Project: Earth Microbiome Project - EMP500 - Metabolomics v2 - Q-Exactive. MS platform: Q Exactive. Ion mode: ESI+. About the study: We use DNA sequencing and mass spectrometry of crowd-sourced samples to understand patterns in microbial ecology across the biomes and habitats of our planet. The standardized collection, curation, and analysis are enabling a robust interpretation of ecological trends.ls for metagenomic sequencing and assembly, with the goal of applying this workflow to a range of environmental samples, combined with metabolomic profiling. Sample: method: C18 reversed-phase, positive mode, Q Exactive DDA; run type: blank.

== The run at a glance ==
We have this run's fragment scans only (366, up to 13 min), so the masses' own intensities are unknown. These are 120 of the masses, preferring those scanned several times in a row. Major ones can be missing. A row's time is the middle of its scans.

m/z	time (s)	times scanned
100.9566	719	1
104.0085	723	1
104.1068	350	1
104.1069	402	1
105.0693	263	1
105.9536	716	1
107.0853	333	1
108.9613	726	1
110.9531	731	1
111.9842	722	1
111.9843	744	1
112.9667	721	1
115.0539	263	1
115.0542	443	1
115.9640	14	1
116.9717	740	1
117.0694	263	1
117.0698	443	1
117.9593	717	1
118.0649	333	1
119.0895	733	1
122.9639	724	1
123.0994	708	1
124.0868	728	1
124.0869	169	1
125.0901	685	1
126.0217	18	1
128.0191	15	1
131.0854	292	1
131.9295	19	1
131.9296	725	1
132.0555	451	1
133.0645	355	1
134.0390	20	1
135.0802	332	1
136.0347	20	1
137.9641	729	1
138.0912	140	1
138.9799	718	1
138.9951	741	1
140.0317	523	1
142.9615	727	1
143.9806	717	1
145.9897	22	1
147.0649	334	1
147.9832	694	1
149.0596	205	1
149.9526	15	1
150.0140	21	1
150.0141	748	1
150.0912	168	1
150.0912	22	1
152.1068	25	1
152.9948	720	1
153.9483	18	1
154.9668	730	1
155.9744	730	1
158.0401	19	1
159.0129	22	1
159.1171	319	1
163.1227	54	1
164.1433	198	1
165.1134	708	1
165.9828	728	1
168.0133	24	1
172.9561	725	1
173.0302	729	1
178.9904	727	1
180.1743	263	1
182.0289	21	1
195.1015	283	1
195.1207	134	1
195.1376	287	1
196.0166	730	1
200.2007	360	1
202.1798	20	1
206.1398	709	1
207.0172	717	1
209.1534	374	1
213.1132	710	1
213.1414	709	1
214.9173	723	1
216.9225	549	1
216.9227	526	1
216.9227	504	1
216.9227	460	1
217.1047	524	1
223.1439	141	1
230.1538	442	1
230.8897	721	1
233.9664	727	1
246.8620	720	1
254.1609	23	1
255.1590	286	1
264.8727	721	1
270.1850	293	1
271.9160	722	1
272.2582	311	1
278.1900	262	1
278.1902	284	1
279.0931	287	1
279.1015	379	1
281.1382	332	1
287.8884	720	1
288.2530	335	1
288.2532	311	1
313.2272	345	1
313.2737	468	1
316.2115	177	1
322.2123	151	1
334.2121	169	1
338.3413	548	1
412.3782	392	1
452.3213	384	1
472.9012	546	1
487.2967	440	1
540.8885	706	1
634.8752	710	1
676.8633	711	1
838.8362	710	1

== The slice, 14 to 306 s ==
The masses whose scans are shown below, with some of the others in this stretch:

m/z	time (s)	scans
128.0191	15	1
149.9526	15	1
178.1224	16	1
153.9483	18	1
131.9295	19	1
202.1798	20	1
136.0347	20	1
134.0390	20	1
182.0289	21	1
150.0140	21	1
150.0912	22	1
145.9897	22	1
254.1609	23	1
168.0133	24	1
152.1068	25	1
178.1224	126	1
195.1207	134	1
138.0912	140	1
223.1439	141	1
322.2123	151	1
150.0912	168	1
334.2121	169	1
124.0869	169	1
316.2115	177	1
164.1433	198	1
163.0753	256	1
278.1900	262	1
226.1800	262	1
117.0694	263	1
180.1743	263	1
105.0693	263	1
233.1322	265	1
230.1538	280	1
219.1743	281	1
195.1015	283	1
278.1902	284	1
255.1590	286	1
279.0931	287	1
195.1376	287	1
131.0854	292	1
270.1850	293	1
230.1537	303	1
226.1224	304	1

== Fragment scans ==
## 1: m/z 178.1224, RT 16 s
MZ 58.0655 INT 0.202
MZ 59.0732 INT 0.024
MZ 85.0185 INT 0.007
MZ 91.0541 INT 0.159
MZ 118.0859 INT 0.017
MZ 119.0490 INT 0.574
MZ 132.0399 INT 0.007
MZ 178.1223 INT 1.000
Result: Composition C11H16NO+; not identified further. Likely class: Benzene and substituted derivatives.
Fragment ions:
58.0655 C3H8N+
91.0541 C7H7+ loss of C4H9NO
119.0490 C8H7O+ loss of C3H9N
178.1223 C11H16NO+ (precursor)
Possible structures for C11H16NO [M]+ (probability):
(3-formylphenyl)methyl-trimethylazanium, C[N+](C)(C)Cc1cccc(C=O)c1 0.34
(2-formylphenyl)methyl-trimethylazanium, C[N+](C)(C)Cc1ccccc1C=O 0.27
trimethyl(phenacyl)azanium, C[N+](C)(C)CC(=O)c1ccccc1 0.16
(4-formylphenyl)methyl-trimethylazanium, C[N+](C)(C)Cc1ccc(C=O)cc1 0.04
other 0.19

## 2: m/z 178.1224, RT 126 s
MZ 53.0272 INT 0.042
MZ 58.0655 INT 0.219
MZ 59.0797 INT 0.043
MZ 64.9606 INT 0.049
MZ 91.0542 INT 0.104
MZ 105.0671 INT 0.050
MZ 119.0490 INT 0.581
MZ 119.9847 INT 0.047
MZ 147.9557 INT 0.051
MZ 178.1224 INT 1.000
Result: Composition C11H16NO+; not identified further.
Fragment ions:
58.0655 C3H8N+
91.0542 C7H7+ loss of C4H9NO
119.0490 C8H7O+ loss of C3H9N
178.1224 C11H16NO+ (precursor)
Possible structures for C11H16NO [M]+ (probability):
(3-formylphenyl)methyl-trimethylazanium, C[N+](C)(C)Cc1cccc(C=O)c1 0.34
(2-formylphenyl)methyl-trimethylazanium, C[N+](C)(C)Cc1ccccc1C=O 0.27
trimethyl(phenacyl)azanium, C[N+](C)(C)CC(=O)c1ccccc1 0.16
(4-formylphenyl)methyl-trimethylazanium, C[N+](C)(C)Cc1ccc(C=O)cc1 0.04
other 0.19

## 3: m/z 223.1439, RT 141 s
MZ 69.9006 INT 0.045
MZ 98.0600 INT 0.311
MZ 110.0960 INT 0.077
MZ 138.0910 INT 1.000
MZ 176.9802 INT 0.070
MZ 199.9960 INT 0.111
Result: Composition C12H19N2O2+; not identified further.
Fragment ions:
98.0600 C5H8NO+
110.0960 C7H12N+
138.0910 C8H12NO+ loss of C4H7NO

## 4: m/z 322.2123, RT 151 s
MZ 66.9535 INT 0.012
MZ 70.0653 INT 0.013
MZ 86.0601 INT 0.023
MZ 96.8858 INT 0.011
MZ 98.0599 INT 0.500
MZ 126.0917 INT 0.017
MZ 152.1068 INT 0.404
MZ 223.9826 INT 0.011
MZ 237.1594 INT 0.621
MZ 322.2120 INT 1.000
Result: Ion C17H28N3O3+, likely [M+H]+ of C17H27N3O3; structure open.
Fragment ions:
98.0599 C5H8NO+
152.1068 C9H14NO+
237.1594 C13H21N2O2+ loss of C4H7NO
322.2120 C17H28N3O3+ (precursor)

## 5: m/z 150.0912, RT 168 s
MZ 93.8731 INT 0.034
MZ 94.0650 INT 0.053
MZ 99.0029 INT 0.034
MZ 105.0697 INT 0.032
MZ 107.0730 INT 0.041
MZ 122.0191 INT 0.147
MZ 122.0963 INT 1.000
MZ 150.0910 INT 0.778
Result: Composition C9H12NO+; not identified further.
Fragment ions:
94.0650 C6H8N+ loss of C3H4O
122.0963 C8H12N+ loss of CO
150.0910 C9H12NO+ (precursor)

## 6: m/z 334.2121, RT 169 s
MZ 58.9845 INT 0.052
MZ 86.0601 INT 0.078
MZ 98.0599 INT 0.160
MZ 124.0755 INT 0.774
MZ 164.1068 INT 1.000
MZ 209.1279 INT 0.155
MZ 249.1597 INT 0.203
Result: Ion C18H28N3O3+, likely [M+H]+ of C18H27N3O3; structure open.
Fragment ions:
86.0601 C4H8NO+
98.0599 C5H8NO+
124.0755 C7H10NO+
164.1068 C10H14NO+
209.1279 C11H17N2O2+
249.1597 C14H21N2O2+ loss of C4H7NO
Possible structures for C18H27N3O3 [M+H]+ (probability):
O=C1CCCN1C=CCC(CCN1CCCC1=O)N1CCCC1=O (in silico) 0.07
O=C1CCCN1C1CC(N2CCCC2=O)CC(N2CCCC2=O)C1 (in silico) 0.03
other 0.90

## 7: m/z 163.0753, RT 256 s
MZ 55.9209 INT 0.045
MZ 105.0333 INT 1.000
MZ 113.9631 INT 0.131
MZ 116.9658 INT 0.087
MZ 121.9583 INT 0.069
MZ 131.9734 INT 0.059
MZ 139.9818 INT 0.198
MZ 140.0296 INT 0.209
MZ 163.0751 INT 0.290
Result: Composition C10H11O2+; not identified further.
Fragment ions:
105.0333 C7H5O+ loss of C3H6O
163.0751 C10H11O2+ (precursor)
Possible structures (probability):
3-hydroxypropyl benzoate, O=C(OCCCO)c1ccccc1 as [M+H-H2O]+ 0.04
Benzoylacetone, CC(=O)CC(=O)c1ccccc1 as [M+H]+ 0.04
Allyl benzoate, C=CCOC(=O)c1ccccc1 as [M+H]+ 0.04
other 0.88

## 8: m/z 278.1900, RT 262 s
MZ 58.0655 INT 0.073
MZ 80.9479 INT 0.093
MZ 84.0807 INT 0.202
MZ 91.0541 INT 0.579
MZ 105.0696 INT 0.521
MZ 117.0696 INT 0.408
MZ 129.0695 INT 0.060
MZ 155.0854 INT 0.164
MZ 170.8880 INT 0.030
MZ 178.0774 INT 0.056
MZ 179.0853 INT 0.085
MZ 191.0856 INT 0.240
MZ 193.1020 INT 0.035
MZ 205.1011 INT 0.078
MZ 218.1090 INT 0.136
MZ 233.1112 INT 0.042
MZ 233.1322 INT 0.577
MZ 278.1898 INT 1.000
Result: C20H23N, seen as [M+H]+. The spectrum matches Amitriptyline, CN(C)CCC=C1c2ccccc2CCc2ccccc21 (MSI level 2). Belongs to Benzenoids / Dibenzocycloheptenes.
Fragment ions:
58.0655 C3H8N+ dimethyliminium
84.0807 C5H10N+
91.0541 C7H7+ benzyl/tropylium
105.0696 C8H9+
117.0696 C9H9+
129.0695 C10H9+
155.0854 C12H11+
179.0853 C14H11+ loss of C6H13N
191.0856 C15H11+ loss of C5H13N
193.1020 C15H13+ loss of C5H11N
205.1011 C16H13+ from *C=C1c2ccccc2CCc2ccccc21
218.1090 C17H14+•
233.1322 C18H17+ loss of C2H7N
278.1898 C20H24N+ (precursor)

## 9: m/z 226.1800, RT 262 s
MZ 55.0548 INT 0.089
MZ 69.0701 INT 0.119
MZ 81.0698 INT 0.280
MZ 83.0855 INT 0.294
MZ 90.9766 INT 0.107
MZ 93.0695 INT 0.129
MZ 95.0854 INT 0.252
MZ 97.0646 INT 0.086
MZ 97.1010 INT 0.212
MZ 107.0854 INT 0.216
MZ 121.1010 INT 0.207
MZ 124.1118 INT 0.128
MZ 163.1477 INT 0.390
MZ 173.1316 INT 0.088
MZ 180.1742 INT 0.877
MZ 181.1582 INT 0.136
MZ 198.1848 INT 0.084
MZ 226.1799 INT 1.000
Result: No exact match. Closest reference: FA 13:1;O2 ([M+H-H2O]+ 227.1642), shifted by -0.9840 (+HN -O). Ion formula C13H24NO2+. Probably O replaced by NH (such as acid to amide); the site is not known. The scaffold is a hypothesis.
Fragment ions:
55.0548 C4H7+
69.0701 C5H9+
81.0698 C6H9+
83.0855 C6H11+
93.0695 C7H9+
95.0854 C7H11+
97.0646 C6H9O+
97.1010 C7H13+
107.0854 C8H11+
121.1010 C9H13+
124.1118 C8H14N+
163.1477 C12H19+ loss of CH5NO2
180.1742 C12H22N+ loss of CH2O2
181.1582 C12H21O+ loss of CH3NO
226.1799 C13H24NO2+ (precursor)

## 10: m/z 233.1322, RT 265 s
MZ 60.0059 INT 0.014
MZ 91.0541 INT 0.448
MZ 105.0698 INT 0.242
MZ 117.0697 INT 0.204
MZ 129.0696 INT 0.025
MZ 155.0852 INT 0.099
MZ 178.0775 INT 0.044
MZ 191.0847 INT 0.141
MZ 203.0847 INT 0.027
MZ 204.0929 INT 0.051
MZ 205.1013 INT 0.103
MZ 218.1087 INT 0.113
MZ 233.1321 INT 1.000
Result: Composition C18H17+; not identified further.
Fragment ions:
91.0541 C7H7+
105.0698 C8H9+
117.0697 C9H9+
129.0696 C10H9+
155.0852 C12H11+ loss of C6H6
191.0847 C15H11+ loss of C3H6
203.0847 C16H11+ loss of C2H6
204.0929 C16H12+•
205.1013 C16H13+ loss of C2H4
218.1087 C17H14+•
233.1321 C18H17+ (precursor)

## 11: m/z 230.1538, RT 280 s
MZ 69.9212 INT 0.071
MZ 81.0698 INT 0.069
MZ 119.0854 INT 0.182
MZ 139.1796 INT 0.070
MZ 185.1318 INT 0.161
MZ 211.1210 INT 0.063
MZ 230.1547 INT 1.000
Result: Composition C15H20NO+; not identified further.
Fragment ions:
81.0698 C6H9+
119.0854 C9H11+
185.1318 C14H17+ loss of CH3NO
230.1547 C15H20NO+ (precursor)

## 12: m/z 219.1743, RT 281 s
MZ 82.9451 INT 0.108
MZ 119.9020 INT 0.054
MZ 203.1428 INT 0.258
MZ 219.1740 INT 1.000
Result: Composition C15H23O+; not identified further.
Fragment ions:
203.1428 C14H19O+ loss of CH4
219.1740 C15H23O+ (precursor)

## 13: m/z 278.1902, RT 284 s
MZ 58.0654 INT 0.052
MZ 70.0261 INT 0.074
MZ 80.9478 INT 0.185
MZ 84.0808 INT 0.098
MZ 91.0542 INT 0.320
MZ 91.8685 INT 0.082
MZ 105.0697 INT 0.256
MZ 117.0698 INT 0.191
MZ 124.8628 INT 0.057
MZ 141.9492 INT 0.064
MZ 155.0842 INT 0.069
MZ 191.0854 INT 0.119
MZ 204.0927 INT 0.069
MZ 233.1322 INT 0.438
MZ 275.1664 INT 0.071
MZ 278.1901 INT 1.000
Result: Composition C20H24N+; not identified further. Likely class: Dibenzocycloheptenes.
Fragment ions:
58.0654 C3H8N+
84.0808 C5H10N+
91.0542 C7H7+
105.0697 C8H9+
117.0698 C9H9+
191.0854 C15H11+ loss of C5H13N
204.0927 C16H12+•
233.1322 C18H17+ loss of C2H7N
278.1901 C20H24N+ (precursor)

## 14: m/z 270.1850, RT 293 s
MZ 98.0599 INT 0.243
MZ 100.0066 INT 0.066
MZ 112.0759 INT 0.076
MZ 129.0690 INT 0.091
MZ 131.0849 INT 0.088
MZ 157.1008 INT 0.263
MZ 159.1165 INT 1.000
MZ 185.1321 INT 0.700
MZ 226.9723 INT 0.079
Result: Ion C18H24NO+, likely [M+H]+ of C18H23NO; structure open.
Fragment ions:
98.0599 C5H8NO+
112.0759 C6H10NO+
129.0690 C10H9+
131.0849 C10H11+
157.1008 C12H13+
159.1165 C12H15+
185.1321 C14H17+ loss of C4H7NO
Possible structures for C18H23NO [M+H]+ (probability):
CC1C2Cc3ccccc3C1(C)CCN2C(=O)C1CC1 0.50
Cc1cccc2c1C1(C)CCN3C(=O)CCC3C1CC2 0.03
Cc1ccc2c(c1)C1(C)CCN3C(=O)CCC3C1CC2 0.03
other 0.44

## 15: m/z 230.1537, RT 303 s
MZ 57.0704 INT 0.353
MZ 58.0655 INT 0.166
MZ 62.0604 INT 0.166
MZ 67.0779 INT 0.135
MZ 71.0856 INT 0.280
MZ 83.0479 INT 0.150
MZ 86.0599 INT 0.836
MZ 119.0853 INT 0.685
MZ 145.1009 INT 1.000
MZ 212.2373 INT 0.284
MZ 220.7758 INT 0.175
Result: Best ion formula, uncertain: C15H20NO+.
Fragment ions:
57.0704 C4H9+
58.0655 C3H8N+
62.0604 C2H8NO+
71.0856 C5H11+
86.0599 C4H8NO+
119.0853 C9H11+
145.1009 C11H13+ loss of C4H7NO

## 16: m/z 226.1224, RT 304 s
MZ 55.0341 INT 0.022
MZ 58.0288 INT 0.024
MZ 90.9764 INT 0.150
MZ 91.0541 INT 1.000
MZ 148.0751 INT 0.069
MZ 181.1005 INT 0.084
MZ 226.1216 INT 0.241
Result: Composition C15H16NO+; not identified further.
Fragment ions:
91.0541 C7H7+
148.0751 C9H10NO+ loss of C6H6
181.1005 C14H13+ loss of CH3NO
226.1216 C15H16NO+ (precursor)

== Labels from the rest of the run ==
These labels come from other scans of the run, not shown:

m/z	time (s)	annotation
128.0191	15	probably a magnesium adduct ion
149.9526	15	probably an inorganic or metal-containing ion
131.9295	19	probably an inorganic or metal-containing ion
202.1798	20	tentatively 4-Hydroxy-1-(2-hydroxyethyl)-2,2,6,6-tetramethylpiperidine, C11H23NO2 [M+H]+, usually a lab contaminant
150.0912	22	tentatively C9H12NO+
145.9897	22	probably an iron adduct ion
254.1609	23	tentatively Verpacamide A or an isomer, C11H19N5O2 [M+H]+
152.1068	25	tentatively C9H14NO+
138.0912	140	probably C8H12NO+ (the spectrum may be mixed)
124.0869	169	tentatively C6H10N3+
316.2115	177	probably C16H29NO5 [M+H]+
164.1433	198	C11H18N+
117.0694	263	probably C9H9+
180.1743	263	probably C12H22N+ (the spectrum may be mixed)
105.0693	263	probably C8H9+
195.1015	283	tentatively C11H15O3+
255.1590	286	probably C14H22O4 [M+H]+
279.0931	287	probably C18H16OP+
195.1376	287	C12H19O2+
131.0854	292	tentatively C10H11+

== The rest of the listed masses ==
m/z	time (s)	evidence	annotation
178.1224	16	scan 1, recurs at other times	C11H16NO+ (perhaps background, or a peak's tail)
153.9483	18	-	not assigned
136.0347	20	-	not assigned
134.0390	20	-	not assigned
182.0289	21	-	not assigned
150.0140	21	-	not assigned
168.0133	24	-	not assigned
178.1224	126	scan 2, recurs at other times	C11H16NO+ (perhaps background, or a peak's tail)
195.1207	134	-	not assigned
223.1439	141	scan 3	C12H19N2O2+
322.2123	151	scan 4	probably C17H27N3O3 [M+H]+
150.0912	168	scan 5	C9H12NO+
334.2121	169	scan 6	probably C18H27N3O3 [M+H]+
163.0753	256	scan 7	C10H11O2+
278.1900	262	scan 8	putatively Amitriptyline, C20H23N [M+H]+
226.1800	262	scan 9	C13H24NO2+
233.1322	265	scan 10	C18H17+
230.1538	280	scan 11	C15H20NO+
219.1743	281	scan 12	C15H23O+
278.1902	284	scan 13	C20H24N+
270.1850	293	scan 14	probably C18H23NO [M+H]+
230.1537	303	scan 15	tentatively C15H20NO+
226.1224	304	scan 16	C15H16NO+